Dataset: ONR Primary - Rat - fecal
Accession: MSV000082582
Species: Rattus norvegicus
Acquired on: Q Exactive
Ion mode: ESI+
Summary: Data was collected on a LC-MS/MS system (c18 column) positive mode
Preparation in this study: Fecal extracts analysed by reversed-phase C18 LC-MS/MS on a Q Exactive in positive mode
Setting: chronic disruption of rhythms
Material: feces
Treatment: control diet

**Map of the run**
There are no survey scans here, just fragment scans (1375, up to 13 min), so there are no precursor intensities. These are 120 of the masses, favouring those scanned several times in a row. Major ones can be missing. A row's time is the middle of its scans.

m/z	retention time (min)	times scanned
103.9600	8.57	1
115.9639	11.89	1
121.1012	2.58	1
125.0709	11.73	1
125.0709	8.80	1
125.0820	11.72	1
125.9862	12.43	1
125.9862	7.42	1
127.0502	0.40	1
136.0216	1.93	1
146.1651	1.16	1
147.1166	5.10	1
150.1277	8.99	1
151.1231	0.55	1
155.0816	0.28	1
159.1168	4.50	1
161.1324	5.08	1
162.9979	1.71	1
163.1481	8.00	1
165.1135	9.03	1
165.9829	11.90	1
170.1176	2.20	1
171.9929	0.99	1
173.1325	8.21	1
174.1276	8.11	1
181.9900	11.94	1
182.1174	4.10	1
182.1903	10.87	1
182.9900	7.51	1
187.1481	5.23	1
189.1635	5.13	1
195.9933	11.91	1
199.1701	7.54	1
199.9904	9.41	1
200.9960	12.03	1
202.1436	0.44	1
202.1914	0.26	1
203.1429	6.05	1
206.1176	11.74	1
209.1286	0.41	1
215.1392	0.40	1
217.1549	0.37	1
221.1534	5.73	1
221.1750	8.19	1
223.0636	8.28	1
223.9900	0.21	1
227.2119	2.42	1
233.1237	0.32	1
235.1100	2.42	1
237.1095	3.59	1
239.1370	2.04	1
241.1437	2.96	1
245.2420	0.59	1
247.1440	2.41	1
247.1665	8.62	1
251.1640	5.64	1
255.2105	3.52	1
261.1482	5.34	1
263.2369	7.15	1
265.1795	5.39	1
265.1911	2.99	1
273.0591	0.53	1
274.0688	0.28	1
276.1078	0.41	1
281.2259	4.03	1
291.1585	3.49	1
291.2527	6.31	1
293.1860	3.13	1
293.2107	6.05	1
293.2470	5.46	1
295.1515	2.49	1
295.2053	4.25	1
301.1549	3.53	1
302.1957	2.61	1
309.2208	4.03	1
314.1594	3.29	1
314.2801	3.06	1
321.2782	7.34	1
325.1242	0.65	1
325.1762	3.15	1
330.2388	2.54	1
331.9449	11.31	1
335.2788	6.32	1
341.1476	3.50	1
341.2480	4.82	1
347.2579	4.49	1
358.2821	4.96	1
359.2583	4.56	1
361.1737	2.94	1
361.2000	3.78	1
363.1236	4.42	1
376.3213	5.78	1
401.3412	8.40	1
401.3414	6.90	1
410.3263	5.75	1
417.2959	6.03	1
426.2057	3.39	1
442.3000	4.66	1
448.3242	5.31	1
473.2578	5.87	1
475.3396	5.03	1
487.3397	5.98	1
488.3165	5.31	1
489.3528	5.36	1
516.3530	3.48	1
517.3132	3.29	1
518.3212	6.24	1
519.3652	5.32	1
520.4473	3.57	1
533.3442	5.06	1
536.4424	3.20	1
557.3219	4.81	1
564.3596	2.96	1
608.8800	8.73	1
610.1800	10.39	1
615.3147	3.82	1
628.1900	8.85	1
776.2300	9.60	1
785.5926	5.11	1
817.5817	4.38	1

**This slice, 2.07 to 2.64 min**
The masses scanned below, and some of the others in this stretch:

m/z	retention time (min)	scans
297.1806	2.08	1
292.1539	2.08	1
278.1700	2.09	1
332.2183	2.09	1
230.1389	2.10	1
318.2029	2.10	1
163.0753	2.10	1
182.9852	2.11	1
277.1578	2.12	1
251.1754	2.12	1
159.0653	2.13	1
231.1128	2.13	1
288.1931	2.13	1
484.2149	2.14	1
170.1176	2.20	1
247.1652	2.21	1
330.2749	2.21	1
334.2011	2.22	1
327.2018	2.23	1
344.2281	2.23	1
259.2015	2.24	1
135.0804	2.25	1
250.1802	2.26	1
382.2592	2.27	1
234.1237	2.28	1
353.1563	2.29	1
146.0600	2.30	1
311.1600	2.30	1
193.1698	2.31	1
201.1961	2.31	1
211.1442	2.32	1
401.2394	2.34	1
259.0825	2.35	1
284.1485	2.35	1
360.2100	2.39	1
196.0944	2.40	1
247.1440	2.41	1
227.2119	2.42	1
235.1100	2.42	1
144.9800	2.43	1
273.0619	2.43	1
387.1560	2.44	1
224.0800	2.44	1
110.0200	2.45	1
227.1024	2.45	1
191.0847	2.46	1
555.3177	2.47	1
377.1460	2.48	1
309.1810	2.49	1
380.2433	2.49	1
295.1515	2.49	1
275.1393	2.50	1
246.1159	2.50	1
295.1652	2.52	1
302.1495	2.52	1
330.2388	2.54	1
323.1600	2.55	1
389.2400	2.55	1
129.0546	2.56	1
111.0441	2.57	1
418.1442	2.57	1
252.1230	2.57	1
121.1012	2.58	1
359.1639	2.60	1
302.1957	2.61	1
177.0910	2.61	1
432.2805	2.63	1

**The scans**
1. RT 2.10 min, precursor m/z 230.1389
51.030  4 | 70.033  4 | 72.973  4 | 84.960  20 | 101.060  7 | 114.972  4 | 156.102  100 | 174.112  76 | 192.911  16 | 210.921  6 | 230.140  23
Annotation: Best ion formula, uncertain: C11H20NO4+. This ion alone may not settle the call.
Peak formulas, by exact mass:
m/z 230.140 precursor
m/z 174.112 C8H16NO3+ loss of C3H4O
m/z 156.102 C8H14NO2+ loss of C3H6O2
m/z 101.060 C5H9O2+

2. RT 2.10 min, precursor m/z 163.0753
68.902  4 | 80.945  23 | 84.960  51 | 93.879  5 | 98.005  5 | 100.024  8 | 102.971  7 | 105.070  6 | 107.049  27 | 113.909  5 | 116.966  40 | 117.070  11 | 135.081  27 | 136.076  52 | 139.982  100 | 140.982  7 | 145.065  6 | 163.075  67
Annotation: Composition C10H11O2+; not identified further. Much of the strong signal is not assigned to this ion.

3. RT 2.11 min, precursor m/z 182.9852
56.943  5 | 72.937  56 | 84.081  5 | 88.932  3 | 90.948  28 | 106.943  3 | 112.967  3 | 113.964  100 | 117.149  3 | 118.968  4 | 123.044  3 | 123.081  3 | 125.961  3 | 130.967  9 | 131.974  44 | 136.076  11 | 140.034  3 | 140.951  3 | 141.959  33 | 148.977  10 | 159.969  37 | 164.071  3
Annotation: Reads as inorganic or metal-containing ion.

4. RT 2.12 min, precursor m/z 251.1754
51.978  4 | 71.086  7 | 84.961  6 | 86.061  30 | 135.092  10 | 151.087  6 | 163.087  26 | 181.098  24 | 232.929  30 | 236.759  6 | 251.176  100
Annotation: C14H23N2O2+; most likely C14H22N2O2 as [M+H]+. No structure assigned. Class: Benzene and substituted derivatives.
Peak formulas, by exact mass:
m/z 251.176 precursor
m/z 181.098 C9H13N2O2+ loss of C5H10
m/z 163.087 C9H11N2O+ loss of C5H12O
m/z 151.087 C8H11N2O+
m/z 135.092 C8H11N2+
m/z 86.061 C4H8NO+
m/z 71.086 C5H11+

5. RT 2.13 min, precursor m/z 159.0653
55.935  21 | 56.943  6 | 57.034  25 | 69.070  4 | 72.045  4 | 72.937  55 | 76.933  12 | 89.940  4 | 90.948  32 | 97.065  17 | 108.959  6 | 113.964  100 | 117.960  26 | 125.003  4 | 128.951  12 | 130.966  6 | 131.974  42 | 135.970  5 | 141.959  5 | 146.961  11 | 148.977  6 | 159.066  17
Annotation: Best ion formula, uncertain: C7H11O4+. This spectrum alone may not be enough to confirm it. Much of the strong signal is not assigned to this ion.

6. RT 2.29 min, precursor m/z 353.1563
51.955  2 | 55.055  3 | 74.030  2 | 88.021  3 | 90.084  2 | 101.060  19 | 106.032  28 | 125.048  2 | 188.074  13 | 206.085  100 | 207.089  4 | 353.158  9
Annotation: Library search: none. Candidate ion formulas, none certain: C14H29N2O4S2+ 0.12. Low-mass fragments fit 101.060 C5H9O2+.

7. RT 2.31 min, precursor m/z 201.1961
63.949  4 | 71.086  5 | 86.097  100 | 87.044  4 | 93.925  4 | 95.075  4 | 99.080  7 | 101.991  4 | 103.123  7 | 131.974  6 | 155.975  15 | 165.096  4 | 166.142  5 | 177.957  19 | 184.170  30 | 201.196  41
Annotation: C11H25N2O+; most likely C11H24N2O as [M+H]+. No structure assigned. A better scan would help confirm this.
Peak formulas, by exact mass:
m/z 201.196 precursor
m/z 184.170 C11H22NO+ loss of NH3
m/z 103.123 C5H15N2+ loss of C6H10O
m/z 99.080 C6H11O+
m/z 86.097 C5H12N+
m/z 71.086 C5H11+

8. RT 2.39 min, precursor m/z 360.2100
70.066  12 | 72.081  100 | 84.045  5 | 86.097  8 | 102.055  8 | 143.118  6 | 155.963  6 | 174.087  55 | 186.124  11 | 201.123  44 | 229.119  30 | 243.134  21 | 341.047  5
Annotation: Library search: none. No confident formula. Low-mass fragments fit 143.118 C7H15N2O+, 102.055 C4H8NO2+, 86.097 C5H12N+, 84.045 C4H6NO+, 72.081 C4H10N+, 70.066 C4H8N+.

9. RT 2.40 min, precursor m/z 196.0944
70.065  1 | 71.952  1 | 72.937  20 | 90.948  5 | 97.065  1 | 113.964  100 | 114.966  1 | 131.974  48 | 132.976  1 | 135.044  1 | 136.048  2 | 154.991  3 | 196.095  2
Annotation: Reads as inorganic or metal-containing ion.

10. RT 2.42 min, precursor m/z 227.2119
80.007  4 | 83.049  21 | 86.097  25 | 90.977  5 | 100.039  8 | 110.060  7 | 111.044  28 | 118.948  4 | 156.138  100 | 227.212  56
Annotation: C13H27N2O+; most likely C13H26N2O as [M+H]+. No structure assigned.
Peak formulas, by exact mass:
m/z 227.212 precursor
m/z 156.138 C9H18NO+ loss of C4H9N
m/z 110.060 C6H8NO+
m/z 86.097 C5H12N+
m/z 83.049 C5H7O+

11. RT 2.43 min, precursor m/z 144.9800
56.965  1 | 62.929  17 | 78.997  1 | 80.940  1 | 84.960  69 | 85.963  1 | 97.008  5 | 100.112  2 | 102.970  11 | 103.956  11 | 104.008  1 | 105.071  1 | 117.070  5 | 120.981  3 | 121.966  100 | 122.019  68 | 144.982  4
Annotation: Reads as inorganic or metal-containing ion.

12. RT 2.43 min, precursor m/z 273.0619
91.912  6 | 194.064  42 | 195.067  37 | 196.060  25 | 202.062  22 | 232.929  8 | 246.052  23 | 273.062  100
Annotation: Best ion formula, uncertain: C12H9N4O4+. A better scan would help confirm this.

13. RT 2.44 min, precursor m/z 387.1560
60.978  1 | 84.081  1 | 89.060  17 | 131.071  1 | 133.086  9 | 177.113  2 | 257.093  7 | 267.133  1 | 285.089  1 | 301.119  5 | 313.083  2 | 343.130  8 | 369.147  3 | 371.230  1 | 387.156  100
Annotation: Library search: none. No confident formula. Mass differences fit H2O to 369.147. Low-mass fragments fit 89.060 C4H9O2+. Possible markers: 89.060 (polyethylene glycol unit).

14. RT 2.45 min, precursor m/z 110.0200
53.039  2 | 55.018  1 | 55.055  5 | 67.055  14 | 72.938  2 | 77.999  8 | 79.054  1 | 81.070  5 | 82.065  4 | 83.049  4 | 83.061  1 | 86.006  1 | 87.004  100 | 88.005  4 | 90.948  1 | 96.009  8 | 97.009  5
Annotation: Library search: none. No confident formula.

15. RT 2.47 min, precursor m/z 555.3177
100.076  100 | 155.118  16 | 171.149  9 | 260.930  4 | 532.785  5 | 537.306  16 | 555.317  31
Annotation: Best ion formula, uncertain: C30H43N4O6+. A better scan would help confirm this.
Peak formulas, by exact mass:
m/z 555.317 precursor
m/z 537.306 C30H41N4O5+ loss of H2O
m/z 171.149 C9H19N2O+
m/z 155.118 C8H15N2O+
m/z 100.076 C5H10NO+

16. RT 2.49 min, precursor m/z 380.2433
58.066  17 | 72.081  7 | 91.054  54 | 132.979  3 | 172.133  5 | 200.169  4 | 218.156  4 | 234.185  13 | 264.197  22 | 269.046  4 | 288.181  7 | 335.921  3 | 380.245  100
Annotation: Best ion formula, uncertain: C21H34NO5+.
Peak formulas, by exact mass:
m/z 380.245 precursor
m/z 288.181 C14H26NO5+ loss of C7H8
m/z 264.197 C16H26NO2+
m/z 234.185 C15H24NO+
m/z 172.133 C9H18NO2+
m/z 91.054 C7H7+
m/z 72.081 C4H10N+
m/z 58.066 C3H8N+

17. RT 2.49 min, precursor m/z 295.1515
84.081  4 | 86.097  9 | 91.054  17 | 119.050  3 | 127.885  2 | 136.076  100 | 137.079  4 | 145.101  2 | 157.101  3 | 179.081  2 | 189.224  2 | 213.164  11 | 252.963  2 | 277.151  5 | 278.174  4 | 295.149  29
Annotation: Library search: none. No confident formula. Low-mass fragments fit 136.076 C8H10NO+, 91.054 C7H7+, 86.097 C5H12N+. Possible markers: 136.076 (tyrosine immonium), 91.054 (benzyl or tropylium).

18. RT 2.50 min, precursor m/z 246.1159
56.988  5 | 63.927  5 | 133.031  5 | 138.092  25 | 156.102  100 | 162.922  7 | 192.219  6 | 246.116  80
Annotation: Best ion formula, uncertain: C11H20NO3S+. This ion alone may not settle the call.
Peak formulas, by exact mass:
m/z 246.116 precursor
m/z 156.102 C8H14NO2+ loss of C3H6OS
m/z 138.092 C8H12NO+
m/z 133.031 C5H9O2S+

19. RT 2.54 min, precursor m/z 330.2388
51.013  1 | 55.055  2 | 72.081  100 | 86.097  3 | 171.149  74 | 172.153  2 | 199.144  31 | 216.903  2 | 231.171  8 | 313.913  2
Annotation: C16H32N3O4+; most likely C16H31N3O4 as [M+H]+. No structure assigned.
Possible structures for C16H31N3O4 [M+H]+ (probability):
Val-Val-Leu, CC(C)CC(NC(=O)C(NC(=O)C(N)C(C)C)C(C)C)C(=O)O 29%
Val-Val-Ile, CCC(C)C(NC(=O)C(NC(=O)C(N)C(C)C)C(C)C)C(=O)O 18%
something else 53%
Peak formulas, by exact mass:
m/z 231.171 C11H23N2O3+ loss of C5H9NO
m/z 199.144 C10H19N2O2+
m/z 171.149 C9H19N2O+
m/z 72.081 C4H10N+

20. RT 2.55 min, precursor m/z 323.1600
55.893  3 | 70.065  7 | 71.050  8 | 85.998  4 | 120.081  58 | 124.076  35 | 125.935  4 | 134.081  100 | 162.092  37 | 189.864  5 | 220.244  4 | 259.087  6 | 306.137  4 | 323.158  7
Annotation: Best ion formula, uncertain: C16H23N2O5+.
Peak formulas, by exact mass:
m/z 323.158 precursor
m/z 162.092 C10H12NO+
m/z 134.081 C5H12NO3+
m/z 124.076 C7H10NO+
m/z 120.081 C8H10N+
m/z 71.050 C4H7O+
m/z 70.065 C4H8N+

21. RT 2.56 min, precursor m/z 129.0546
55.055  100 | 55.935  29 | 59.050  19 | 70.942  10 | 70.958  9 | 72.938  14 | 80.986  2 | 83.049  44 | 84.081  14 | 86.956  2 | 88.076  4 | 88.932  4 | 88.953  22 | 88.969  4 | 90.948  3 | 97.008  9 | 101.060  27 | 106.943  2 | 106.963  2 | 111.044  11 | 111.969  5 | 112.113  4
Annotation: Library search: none. No confident formula. Mass differences fit H2O to 111.044, CO to 101.060, CH2O2 to 83.049, C2H2O3 to 55.055. Low-mass fragments fit 111.044 C6H7O2+, 101.060 C5H9O2+, 83.049 C5H7O+, 59.050 C3H7O+, 55.055 C4H7+.

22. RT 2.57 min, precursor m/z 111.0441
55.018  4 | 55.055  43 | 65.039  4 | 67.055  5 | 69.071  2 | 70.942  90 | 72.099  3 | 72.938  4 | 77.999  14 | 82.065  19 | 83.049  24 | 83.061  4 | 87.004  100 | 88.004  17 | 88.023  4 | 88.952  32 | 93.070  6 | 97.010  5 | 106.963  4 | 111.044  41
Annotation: C6H7O2+; most likely C6H6O2 as [M+H]+. No structure assigned. Much of the strong signal is not assigned to this ion.

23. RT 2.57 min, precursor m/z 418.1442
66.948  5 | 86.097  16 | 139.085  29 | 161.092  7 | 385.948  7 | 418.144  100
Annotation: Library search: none. No confident formula. Low-mass fragments fit 161.092 C6H13N2O3+, 86.097 C5H12N+. Possible markers: 86.097 (leucine or isoleucine immonium).

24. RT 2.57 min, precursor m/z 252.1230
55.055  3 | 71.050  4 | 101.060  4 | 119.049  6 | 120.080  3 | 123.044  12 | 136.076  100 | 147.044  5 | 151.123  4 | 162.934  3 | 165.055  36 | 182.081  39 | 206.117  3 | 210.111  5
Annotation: [M+H]+ of Tyr-C4:0 (C13H17NO4); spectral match. OC(=O)C(Cc1ccc(O)cc1)NC(=O)CCC.
Peak formulas, by exact mass:
m/z 206.117 C12H16NO2+ loss of CH2O2
m/z 182.081 C9H12NO3+ loss of C4H6O
m/z 165.055 C9H9O3+ loss of C4H9NO
m/z 147.044 C9H7O2+
m/z 136.076 C8H10NO+ tyrosine immonium
m/z 123.044 C7H7O2+
m/z 119.049 C8H7O+
m/z 71.050 C4H7O+

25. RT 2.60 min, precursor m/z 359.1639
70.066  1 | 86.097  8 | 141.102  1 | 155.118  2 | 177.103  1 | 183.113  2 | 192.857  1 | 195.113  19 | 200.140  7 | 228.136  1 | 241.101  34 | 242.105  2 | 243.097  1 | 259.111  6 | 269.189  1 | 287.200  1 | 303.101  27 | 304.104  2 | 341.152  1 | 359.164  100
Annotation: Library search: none. Candidate ion formulas, none certain: C16H27N2O5S+ 0.18. Mass differences fit C4H8 to 303.101. Low-mass fragments fit 155.118 C8H15N2O+, 86.097 C5H12N+. Possible markers: 86.097 (leucine or isoleucine immonium).

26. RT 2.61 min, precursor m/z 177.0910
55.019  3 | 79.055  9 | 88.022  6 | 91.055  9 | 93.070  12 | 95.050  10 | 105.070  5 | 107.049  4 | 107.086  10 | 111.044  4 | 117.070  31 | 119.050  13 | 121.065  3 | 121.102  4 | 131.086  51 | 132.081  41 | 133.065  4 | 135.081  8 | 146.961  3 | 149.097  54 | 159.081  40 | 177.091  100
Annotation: C11H13O2+; most likely C11H12O2 as [M+H]+. No structure assigned.
Possible structures for C11H12O2 [M+H]+ (probability):
tetracyclo[6.3.0.02,6.05,9]undecane-3,11-dione, O=C1CC2C3CC(=O)C4C3CC2C14 6%
2,3a,5,6,7,7a-hexahydro-1H-cyclopenta[a]pentalene-3,4-dione, O=C1CCC2=C1C1C(=O)CCC1C2 4%
something else 90%
Peak formulas, by exact mass:
m/z 177.091 precursor
m/z 159.081 C11H11O+ loss of H2O
m/z 149.097 C10H13O+ loss of CO
m/z 135.081 C9H11O+ loss of C2H2O
m/z 133.065 C9H9O+ loss of C2H4O
m/z 131.086 C10H11+ loss of CH2O2
m/z 121.102 C9H13+ loss of C2O2
m/z 121.065 C8H9O+ loss of C3H4O
m/z 119.050 C8H7O+ loss of C3H6O
m/z 117.070 C9H9+ loss of C2H4O2
m/z 111.044 C6H7O2+ loss of C5H6
m/z 107.086 C8H11+ loss of C3H2O2
m/z 107.049 C7H7O+ loss of C4H6O
m/z 105.070 C8H9+ loss of C3H4O2
m/z 95.050 C6H7O+ loss of C5H6O
m/z 93.070 C7H9+ loss of C4H4O2
m/z 91.055 C7H7+ loss of C4H6O2
m/z 79.055 C6H7+ loss of C5H6O2
m/z 55.019 C3H3O+

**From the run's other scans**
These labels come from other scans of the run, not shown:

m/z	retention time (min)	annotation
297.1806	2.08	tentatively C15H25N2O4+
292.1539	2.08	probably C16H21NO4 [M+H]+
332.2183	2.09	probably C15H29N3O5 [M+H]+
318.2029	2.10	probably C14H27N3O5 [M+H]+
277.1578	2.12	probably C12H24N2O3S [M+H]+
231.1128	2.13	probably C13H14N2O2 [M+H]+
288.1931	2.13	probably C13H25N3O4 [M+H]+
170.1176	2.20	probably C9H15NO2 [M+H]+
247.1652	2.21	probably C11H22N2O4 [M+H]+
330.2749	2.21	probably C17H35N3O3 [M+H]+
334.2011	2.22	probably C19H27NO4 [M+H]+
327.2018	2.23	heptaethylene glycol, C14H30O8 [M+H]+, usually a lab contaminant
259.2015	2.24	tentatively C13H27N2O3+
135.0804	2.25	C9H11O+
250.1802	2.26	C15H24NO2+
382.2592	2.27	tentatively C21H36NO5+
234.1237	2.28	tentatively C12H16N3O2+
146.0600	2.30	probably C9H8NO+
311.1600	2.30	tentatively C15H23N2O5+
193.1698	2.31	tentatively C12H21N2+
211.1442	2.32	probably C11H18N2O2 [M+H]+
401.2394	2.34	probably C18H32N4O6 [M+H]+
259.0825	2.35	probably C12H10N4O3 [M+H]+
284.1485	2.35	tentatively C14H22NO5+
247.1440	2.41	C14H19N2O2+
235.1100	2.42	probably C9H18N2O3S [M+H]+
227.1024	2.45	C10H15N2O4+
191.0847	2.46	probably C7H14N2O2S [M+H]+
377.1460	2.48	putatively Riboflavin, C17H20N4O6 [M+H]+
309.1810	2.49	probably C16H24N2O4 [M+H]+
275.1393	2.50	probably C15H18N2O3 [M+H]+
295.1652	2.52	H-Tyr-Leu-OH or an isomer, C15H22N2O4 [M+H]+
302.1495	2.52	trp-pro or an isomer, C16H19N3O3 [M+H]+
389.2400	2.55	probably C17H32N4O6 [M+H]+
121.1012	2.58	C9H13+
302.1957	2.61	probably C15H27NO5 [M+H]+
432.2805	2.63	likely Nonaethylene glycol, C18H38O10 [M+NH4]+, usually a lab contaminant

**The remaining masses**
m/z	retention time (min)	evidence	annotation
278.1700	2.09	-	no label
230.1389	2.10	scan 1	tentatively C11H20NO4+
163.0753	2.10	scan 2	probably C10H11O2+ (the spectrum may be mixed)
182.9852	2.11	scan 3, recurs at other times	probably an inorganic or metal-containing ion (perhaps background, or a peak's tail)
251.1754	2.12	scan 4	probably C14H22N2O2 [M+H]+
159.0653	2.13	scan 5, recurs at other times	tentatively C7H11O4+ (the spectrum may be mixed) (perhaps background, or a peak's tail)
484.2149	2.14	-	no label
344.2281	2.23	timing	probably [M+NH4]+ of the molecule that gives 327.2018 (heptaethylene glycol), usually a lab contaminant
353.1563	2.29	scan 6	no label
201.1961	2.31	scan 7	probably C11H24N2O [M+H]+
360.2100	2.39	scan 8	no label
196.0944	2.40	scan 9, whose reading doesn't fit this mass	no label
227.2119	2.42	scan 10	probably C13H26N2O [M+H]+
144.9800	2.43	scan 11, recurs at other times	probably an inorganic or metal-containing ion (perhaps background, or a peak's tail)
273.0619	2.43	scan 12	tentatively C12H9N4O4+
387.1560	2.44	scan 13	no label
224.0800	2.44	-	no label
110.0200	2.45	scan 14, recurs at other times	no label (perhaps background, or a peak's tail)
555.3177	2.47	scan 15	tentatively C30H43N4O6+
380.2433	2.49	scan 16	tentatively C21H34NO5+
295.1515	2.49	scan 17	no label
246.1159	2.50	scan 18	tentatively C11H20NO3S+
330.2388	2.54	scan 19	probably C16H31N3O4 [M+H]+
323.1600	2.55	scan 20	tentatively C16H23N2O5+
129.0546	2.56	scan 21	no label
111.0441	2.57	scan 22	probably C6H6O2 [M+H]+ (the spectrum may be mixed)
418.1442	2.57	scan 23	no label
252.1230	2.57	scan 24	putatively Tyr-C4:0, C13H17NO4 [M+H]+
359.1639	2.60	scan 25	no label
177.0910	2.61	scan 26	probably C11H12O2 [M+H]+

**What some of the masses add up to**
- At 2.23 min, 2 masses probably come from one molecule, heptaethylene glycol (C14H30O8), usually a lab contaminant: 327.2018 [M+H]+ and 344.2281 [M+NH4]+.